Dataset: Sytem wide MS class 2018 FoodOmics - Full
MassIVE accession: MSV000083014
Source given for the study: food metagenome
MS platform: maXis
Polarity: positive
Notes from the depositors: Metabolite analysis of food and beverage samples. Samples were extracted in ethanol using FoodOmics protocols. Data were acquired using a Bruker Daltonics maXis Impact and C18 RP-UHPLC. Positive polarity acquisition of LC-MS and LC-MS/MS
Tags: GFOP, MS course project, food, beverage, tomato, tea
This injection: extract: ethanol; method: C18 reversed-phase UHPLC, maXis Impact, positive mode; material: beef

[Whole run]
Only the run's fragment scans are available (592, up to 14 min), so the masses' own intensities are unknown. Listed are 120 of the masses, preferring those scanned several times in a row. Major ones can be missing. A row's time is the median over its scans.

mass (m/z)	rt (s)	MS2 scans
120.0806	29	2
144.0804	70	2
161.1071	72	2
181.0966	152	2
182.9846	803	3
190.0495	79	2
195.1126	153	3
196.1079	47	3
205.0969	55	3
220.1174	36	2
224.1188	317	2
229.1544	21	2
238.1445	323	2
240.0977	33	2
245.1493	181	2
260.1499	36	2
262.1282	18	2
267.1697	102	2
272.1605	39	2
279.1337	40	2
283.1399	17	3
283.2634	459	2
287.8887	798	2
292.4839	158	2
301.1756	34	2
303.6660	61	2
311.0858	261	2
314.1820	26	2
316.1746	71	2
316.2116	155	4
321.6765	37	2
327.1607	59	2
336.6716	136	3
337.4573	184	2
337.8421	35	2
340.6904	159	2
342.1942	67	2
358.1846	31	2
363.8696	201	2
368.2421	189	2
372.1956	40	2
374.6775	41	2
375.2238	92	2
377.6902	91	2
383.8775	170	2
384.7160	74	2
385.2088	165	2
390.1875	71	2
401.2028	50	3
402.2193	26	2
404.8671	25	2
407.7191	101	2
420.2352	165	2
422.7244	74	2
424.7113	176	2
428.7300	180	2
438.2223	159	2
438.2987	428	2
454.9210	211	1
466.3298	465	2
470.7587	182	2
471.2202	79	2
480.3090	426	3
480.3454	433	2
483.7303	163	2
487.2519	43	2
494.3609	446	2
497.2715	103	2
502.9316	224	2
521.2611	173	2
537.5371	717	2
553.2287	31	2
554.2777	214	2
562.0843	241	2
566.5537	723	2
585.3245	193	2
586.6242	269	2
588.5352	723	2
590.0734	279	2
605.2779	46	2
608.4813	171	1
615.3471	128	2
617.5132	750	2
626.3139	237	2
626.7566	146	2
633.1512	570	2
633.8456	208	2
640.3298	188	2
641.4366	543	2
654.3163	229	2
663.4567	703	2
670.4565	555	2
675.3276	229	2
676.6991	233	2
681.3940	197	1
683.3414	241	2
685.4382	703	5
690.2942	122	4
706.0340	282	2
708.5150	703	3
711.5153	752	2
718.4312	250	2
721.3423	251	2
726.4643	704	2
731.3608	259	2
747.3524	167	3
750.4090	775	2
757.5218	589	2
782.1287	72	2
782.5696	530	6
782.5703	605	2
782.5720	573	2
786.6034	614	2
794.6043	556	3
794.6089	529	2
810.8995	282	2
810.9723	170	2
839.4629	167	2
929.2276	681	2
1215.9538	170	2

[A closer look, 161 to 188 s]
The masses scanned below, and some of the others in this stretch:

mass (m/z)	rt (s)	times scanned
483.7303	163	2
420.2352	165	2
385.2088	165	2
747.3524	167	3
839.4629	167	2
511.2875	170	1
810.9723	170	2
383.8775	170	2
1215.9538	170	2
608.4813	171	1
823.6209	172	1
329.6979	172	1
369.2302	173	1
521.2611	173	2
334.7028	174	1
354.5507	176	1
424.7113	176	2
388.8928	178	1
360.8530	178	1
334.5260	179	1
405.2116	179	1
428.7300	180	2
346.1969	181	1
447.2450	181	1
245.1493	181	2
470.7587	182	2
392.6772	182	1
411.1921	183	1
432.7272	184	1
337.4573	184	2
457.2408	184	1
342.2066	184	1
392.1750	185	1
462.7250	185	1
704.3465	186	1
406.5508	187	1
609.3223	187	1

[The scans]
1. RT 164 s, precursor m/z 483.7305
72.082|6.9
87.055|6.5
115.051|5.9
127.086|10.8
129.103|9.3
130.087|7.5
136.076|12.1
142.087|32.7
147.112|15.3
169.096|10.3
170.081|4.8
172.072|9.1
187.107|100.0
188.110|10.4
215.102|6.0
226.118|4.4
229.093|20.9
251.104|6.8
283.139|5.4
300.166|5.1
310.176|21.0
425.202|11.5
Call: Small ions: 87.055 C3H7N2O+, 72.082 C4H10N+.

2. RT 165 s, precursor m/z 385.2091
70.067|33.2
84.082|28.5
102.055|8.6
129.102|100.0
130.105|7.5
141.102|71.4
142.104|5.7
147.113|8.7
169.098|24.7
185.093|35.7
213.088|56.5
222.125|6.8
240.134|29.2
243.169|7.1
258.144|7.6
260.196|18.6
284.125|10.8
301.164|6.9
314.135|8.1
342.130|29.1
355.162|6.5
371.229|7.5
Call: Small ions: 102.055 C4H8NO2+, 84.082 C5H10N+. Possible markers: 84.082 (lysine or pipecolate immonium).

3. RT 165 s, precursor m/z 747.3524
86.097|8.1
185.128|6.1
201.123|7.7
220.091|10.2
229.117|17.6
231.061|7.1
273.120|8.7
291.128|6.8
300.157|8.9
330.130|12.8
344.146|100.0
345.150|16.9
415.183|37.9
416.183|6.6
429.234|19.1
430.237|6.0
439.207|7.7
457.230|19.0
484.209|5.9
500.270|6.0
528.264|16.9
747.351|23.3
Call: Tentative composition C30H51N8O14+.
Annotated peaks: 86.097: C5H12N+; 185.128: C9H17N2O2+; 201.123: C9H17N2O3+; 416.183: C21H26N3O6+; 747.351: C30H51N8O14+ (precursor)

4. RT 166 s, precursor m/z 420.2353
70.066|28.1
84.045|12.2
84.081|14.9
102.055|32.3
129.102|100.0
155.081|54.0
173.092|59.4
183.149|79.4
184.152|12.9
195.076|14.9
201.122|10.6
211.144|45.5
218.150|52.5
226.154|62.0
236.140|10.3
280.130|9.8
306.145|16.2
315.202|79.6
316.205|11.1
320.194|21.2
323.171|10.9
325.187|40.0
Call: Small ions: 102.055 C4H8NO2+, 84.081 C5H10N+, 84.045 C4H6NO+, 70.066 C4H8N+. Possible markers: 70.066 (proline immonium).

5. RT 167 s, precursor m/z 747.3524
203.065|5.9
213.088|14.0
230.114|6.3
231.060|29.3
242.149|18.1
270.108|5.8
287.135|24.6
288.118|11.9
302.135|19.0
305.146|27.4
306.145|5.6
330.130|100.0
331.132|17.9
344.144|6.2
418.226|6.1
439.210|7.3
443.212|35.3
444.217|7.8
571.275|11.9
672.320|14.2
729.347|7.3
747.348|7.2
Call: Likely formula C30H50N8O14 ([M+H]+, ion C30H51N8O14+).
Annotated peaks: 242.149: C11H20N3O3+; 672.320: C28H46N7O12+ (loss of C2H5NO2); 729.347: C30H49N8O13+ (loss of H2O); 747.348: C30H51N8O14+ (precursor)

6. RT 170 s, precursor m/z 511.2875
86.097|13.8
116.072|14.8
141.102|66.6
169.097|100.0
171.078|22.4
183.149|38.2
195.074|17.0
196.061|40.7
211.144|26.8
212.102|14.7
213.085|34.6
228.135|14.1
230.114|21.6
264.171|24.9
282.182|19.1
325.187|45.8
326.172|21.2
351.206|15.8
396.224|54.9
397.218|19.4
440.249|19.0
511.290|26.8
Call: Likely formula C23H38N6O7 ([M+H]+, ion C23H39N6O7+).
Annotated peaks: 86.097: C5H12N+; 141.102: C7H13N2O+; 169.097: C8H13N2O2+; 171.078: C7H11N2O3+; 183.149: C10H19N2O+; 211.144: C11H19N2O2+; 228.135: C10H18N3O3+; 230.114: C9H16N3O4+; 264.171: C14H22N3O2+; 282.182: C14H24N3O3+; 325.187: C15H25N4O4+; 326.172: C15H24N3O5+; 396.224: C18H30N5O5+; 397.218: C17H29N6O5+; 440.249: C20H34N5O6+ (loss of C3H5NO); 511.290: C23H39N6O7+ (precursor)
Candidates for C23H38N6O7 [M+H]+, with the chance of each: CC(C)CC(NC(=O)C1CCCN1C(=O)C(C)N)C(=O)NC(CC(N)=O)C(=O)N1CCCC1C(=O)O (in silico): 0.17; something else: 0.83

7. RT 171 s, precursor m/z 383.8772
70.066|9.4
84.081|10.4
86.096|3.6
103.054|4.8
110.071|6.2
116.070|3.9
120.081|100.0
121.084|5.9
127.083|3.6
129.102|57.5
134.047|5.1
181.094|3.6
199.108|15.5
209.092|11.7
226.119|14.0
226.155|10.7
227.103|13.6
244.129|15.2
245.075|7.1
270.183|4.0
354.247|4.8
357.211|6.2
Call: Small ions: 84.081 C5H10N+, 70.066 C4H8N+.

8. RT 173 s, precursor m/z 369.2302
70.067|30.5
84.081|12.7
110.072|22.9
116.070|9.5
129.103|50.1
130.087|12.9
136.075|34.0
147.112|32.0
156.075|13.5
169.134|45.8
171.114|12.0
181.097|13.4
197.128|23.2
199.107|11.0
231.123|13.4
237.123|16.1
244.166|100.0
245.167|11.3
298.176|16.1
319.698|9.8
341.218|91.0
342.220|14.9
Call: Small ions: 147.112 C6H15N2O2+, 116.070 C5H10NO2+, 84.081 C5H10N+, 70.067 C4H8N+. Possible markers: 70.067 (proline immonium).

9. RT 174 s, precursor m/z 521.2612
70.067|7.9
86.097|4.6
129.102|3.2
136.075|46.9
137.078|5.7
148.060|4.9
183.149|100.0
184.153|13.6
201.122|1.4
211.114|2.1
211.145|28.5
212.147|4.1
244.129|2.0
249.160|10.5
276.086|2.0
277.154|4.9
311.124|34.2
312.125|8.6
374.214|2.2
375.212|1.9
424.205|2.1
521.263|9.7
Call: Likely formula C25H36N4O8 ([M+H]+, ion C25H37N4O8+). Class: Polypeptides.
Annotated peaks: 86.097: C5H12N+; 136.075: C8H10NO+; 148.060: C5H10NO4+; 183.149: C10H19N2O+; 211.145: C11H19N2O2+; 249.160: C14H21N2O2+; 277.154: C15H21N2O3+; 311.124: C14H19N2O6+; 521.263: C25H37N4O8+ (precursor)
Candidates for C25H36N4O8 [M+H]+, with the chance of each: CCC(C)C(NC(=O)C1CCCN1)C(=O)NC(Cc1ccc(O)cc1)C(=O)NC(CCC(=O)O)C(=O)O (in silico): 0.15; CC(C)CC(NC(=O)C1CCCN1)C(=O)NC(Cc1ccc(O)cc1)C(=O)NC(CCC(=O)O)C(=O)O (in silico): 0.09; something else: 0.76

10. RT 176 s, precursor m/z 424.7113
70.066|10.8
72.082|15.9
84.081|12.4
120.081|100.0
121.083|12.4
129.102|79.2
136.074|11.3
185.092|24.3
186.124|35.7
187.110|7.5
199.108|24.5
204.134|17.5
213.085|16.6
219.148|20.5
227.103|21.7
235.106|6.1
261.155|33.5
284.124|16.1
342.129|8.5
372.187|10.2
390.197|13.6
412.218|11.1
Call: Small ions: 84.081 C5H10N+, 72.082 C4H10N+, 70.066 C4H8N+.

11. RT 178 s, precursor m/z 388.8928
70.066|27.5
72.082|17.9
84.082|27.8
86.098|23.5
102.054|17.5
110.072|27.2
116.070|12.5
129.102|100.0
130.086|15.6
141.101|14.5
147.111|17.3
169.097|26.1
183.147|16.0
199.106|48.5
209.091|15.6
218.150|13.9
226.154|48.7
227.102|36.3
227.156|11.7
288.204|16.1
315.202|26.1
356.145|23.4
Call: Small ions: 147.111 C6H15N2O2+, 116.070 C5H10NO2+, 102.054 C4H8NO2+, 84.082 C5H10N+, 72.082 C4H10N+, 70.066 C4H8N+. Possible markers: 84.082 (lysine or pipecolate immonium), 70.066 (proline immonium).

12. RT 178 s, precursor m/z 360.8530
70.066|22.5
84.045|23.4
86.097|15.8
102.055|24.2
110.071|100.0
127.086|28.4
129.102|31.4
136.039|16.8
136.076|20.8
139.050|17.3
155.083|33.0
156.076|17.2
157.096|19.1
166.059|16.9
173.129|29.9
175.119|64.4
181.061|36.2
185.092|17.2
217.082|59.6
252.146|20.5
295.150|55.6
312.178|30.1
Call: Small ions: 102.055 C4H8NO2+, 86.097 C5H12N+, 84.045 C4H6NO+, 70.066 C4H8N+. Possible markers: 86.097 (leucine or isoleucine immonium), 84.045 (glutamate or glutamine fragment), 70.066 (proline immonium).

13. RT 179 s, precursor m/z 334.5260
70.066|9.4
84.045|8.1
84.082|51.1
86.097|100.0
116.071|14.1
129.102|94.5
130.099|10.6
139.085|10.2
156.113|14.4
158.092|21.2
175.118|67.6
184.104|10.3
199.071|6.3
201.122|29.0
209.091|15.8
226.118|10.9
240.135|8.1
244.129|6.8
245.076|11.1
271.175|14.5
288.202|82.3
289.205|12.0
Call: Small ions: 116.071 C5H10NO2+, 86.097 C5H12N+, 84.082 C5H10N+, 84.045 C4H6NO+, 70.066 C4H8N+. Possible markers: 86.097 (leucine or isoleucine immonium), 84.082 (lysine or pipecolate immonium).

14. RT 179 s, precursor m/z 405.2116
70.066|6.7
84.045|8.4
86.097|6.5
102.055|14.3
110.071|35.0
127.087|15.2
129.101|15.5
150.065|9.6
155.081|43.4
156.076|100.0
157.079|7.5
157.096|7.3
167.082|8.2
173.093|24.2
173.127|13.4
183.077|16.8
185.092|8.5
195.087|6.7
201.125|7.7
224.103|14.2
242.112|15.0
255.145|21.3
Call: Tentative composition C15H29N6O7+. This spectrum alone may not be enough to confirm it.
Annotated peaks: 70.066: C4H8N+; 84.045: C4H6NO+; 86.097: C5H12N+; 102.055: C4H8NO2+; 110.071: C5H8N3+; 127.087: C6H11N2O+; 155.081: C7H11N2O2+; 156.076: C6H10N3O2+; 167.082: C8H11N2O2+; 173.093: C7H13N2O3+; 183.077: C8H11N2O3+; 185.092: C8H13N2O3+; 201.125: C9H17N2O3+; 224.103: C10H14N3O3+

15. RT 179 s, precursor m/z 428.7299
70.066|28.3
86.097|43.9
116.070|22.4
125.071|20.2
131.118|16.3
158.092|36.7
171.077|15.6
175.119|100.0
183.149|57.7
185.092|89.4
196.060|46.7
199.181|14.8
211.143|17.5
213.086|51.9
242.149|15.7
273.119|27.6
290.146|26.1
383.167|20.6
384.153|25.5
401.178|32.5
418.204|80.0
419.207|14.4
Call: Small ions: 116.070 C5H10NO2+, 86.097 C5H12N+, 70.066 C4H8N+. Possible markers: 86.097 (leucine or isoleucine immonium), 70.066 (proline immonium).

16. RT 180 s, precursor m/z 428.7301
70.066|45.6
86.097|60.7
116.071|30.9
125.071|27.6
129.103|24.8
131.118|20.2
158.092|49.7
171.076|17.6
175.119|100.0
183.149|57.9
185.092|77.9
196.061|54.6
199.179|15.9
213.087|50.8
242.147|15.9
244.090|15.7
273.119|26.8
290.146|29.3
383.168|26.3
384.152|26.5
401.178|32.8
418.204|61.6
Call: Small ions: 116.071 C5H10NO2+, 86.097 C5H12N+, 70.066 C4H8N+. Possible markers: 86.097 (leucine or isoleucine immonium), 70.066 (proline immonium).

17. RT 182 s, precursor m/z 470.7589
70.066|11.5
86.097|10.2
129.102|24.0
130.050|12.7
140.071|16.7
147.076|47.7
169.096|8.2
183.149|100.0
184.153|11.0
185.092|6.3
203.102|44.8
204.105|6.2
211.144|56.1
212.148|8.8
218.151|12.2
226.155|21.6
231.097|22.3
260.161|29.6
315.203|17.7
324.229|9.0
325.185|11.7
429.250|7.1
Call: Small ions: 130.050 C5H8NO3+, 86.097 C5H12N+, 70.066 C4H8N+.

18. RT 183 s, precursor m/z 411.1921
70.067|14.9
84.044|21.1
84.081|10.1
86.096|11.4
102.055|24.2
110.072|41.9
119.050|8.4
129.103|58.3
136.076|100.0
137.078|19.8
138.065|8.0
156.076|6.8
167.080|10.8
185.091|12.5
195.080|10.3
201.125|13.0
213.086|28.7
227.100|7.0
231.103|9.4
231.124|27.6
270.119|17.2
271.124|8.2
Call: Tentative composition C23H27N2O5+.
Annotated peaks: 84.044: C4H6NO+; 84.081: C5H10N+; 86.096: C5H12N+; 102.055: C4H8NO2+; 119.050: C8H7O+; 136.076: C8H10NO+; 167.080: C8H11N2O2+; 185.091: C8H13N2O3+; 195.080: C14H11O+; 201.125: C9H17N2O3+; 213.086: C9H13N2O4+; 231.103: C14H15O3+; 231.124: C11H19O5+

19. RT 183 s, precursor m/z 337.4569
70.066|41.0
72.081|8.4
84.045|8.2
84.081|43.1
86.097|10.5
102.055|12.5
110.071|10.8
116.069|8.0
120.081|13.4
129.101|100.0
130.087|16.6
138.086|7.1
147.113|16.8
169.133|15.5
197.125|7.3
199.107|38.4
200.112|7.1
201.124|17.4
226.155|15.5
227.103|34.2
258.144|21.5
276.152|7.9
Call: Small ions: 116.069 C5H10NO2+, 102.055 C4H8NO2+, 86.097 C5H12N+, 84.081 C5H10N+, 84.045 C4H6NO+, 72.081 C4H10N+, 70.066 C4H8N+. Possible markers: 84.081 (lysine or pipecolate immonium), 70.066 (proline immonium).

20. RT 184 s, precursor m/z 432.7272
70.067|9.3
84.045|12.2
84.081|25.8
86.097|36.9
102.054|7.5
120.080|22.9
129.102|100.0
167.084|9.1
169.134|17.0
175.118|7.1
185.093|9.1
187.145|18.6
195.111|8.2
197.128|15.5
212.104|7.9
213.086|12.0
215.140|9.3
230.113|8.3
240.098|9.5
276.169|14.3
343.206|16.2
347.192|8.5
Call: Small ions: 102.054 C4H8NO2+, 86.097 C5H12N+, 84.081 C5H10N+, 84.045 C4H6NO+, 70.067 C4H8N+. Possible markers: 86.097 (leucine or isoleucine immonium), 84.081 (lysine or pipecolate immonium).

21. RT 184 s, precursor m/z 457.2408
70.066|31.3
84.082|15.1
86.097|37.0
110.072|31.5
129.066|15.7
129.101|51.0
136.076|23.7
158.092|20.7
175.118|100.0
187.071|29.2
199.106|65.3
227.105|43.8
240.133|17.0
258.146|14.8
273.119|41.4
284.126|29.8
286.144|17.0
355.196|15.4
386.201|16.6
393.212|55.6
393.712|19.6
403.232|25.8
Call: Tentative composition C19H33N6O7+. This spectrum alone may not be enough to confirm it.
Annotated peaks: 70.066: C4H8N+; 84.082: C5H10N+; 86.097: C5H12N+; 110.072: C5H8N3+; 129.066: C5H9N2O2+; 136.076: C8H10NO+; 158.092: C6H12N3O2+; 175.118: C6H15N4O2+; 240.133: C11H18N3O3+; 273.119: C10H17N4O5+; 386.201: C16H28N5O6+ (loss of C3H5NO); 403.232: C16H31N6O6+ (loss of C3H2O)

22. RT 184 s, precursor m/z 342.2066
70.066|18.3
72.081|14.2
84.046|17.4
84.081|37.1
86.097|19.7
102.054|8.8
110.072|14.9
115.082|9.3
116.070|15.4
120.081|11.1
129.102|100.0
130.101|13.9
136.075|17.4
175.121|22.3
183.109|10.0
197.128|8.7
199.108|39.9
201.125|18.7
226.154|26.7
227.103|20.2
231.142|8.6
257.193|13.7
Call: Small ions: 116.070 C5H10NO2+, 102.054 C4H8NO2+, 86.097 C5H12N+, 84.081 C5H10N+, 84.046 C4H6NO+, 72.081 C4H10N+, 70.066 C4H8N+. Possible markers: 86.097 (leucine or isoleucine immonium), 84.081 (lysine or pipecolate immonium), 84.046 (glutamate or glutamine fragment).

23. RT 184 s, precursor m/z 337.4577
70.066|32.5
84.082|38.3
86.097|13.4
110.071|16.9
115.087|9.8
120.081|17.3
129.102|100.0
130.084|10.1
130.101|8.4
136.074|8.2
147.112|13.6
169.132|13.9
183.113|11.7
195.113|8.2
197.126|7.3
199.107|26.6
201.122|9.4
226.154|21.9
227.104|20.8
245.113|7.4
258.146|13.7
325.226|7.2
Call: Small ions: 115.087 C5H11N2O+, 86.097 C5H12N+, 84.082 C5H10N+, 70.066 C4H8N+. Possible markers: 84.082 (lysine or pipecolate immonium), 70.066 (proline immonium).

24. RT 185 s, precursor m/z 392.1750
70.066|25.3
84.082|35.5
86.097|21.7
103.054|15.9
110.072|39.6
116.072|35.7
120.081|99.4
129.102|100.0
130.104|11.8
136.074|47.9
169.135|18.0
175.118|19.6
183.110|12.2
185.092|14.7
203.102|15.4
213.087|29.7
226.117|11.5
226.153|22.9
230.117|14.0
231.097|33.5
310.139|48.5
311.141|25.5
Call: Small ions: 116.072 C5H10NO2+, 103.054 C8H7+, 86.097 C5H12N+, 84.082 C5H10N+, 70.066 C4H8N+. Possible markers: 86.097 (leucine or isoleucine immonium), 84.082 (lysine or pipecolate immonium), 70.066 (proline immonium).

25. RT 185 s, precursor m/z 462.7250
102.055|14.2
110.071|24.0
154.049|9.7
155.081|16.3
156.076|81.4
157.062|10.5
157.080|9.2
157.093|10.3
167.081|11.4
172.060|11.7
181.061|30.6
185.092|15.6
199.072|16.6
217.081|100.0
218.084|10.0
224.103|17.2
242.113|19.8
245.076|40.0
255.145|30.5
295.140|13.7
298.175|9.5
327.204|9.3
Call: Small ions: 102.055 C4H8NO2+.

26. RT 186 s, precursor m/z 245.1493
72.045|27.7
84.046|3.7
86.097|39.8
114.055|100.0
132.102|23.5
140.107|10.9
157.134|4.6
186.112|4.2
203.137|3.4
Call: Likely formula C11H20N2O4 ([M+H]+, ion C11H21N2O4+). Class: Carboxylic acids and derivatives.
Annotated peaks: 72.045: C3H6NO+; 86.097: C5H12N+; 114.055: C5H8NO2+; 132.102: C6H14NO2+; 140.107: C8H14NO+; 157.134: C8H17N2O+ (loss of C3H4O3); 186.112: C9H16NO3+ (loss of C2H5NO)
Candidates for C11H20N2O4 [M+H]+, with the chance of each: 2-(3-acetamidopropanoylamino)-4-methylpentanoic acid, CC(=O)NCCC(=O)NC(CC(C)C)C(=O)O: 0.41; 2-(3-acetamidopropanoylamino)-3-methylpentanoic acid, CCC(C)C(NC(=O)CCNC(C)=O)C(=O)O (in silico): 0.03; something else: 0.56

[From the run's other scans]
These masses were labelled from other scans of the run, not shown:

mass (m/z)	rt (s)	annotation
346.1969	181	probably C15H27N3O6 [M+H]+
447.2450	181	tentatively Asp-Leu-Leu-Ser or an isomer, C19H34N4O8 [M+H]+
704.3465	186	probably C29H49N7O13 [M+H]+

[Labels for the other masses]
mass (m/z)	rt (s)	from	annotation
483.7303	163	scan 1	unassigned
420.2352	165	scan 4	unassigned
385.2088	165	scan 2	unassigned
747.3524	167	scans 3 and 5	probably C30H50N8O14 [M+H]+
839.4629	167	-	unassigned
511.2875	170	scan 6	probably C23H38N6O7 [M+H]+
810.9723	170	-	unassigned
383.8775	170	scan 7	unassigned
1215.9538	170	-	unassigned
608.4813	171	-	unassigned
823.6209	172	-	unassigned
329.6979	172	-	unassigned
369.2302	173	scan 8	unassigned
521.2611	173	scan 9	probably C25H36N4O8 [M+H]+
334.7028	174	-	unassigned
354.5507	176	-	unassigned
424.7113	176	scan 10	unassigned
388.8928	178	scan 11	unassigned
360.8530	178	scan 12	unassigned
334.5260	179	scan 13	unassigned
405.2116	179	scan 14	tentatively C15H29N6O7+
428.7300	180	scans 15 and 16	unassigned
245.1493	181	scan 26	probably C11H20N2O4 [M+H]+
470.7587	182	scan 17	unassigned
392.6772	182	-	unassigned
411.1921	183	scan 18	tentatively C23H27N2O5+
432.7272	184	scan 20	unassigned
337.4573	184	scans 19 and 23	unassigned
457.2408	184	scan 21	tentatively C19H33N6O7+
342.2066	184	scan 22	unassigned
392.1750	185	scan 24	unassigned
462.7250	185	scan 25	unassigned
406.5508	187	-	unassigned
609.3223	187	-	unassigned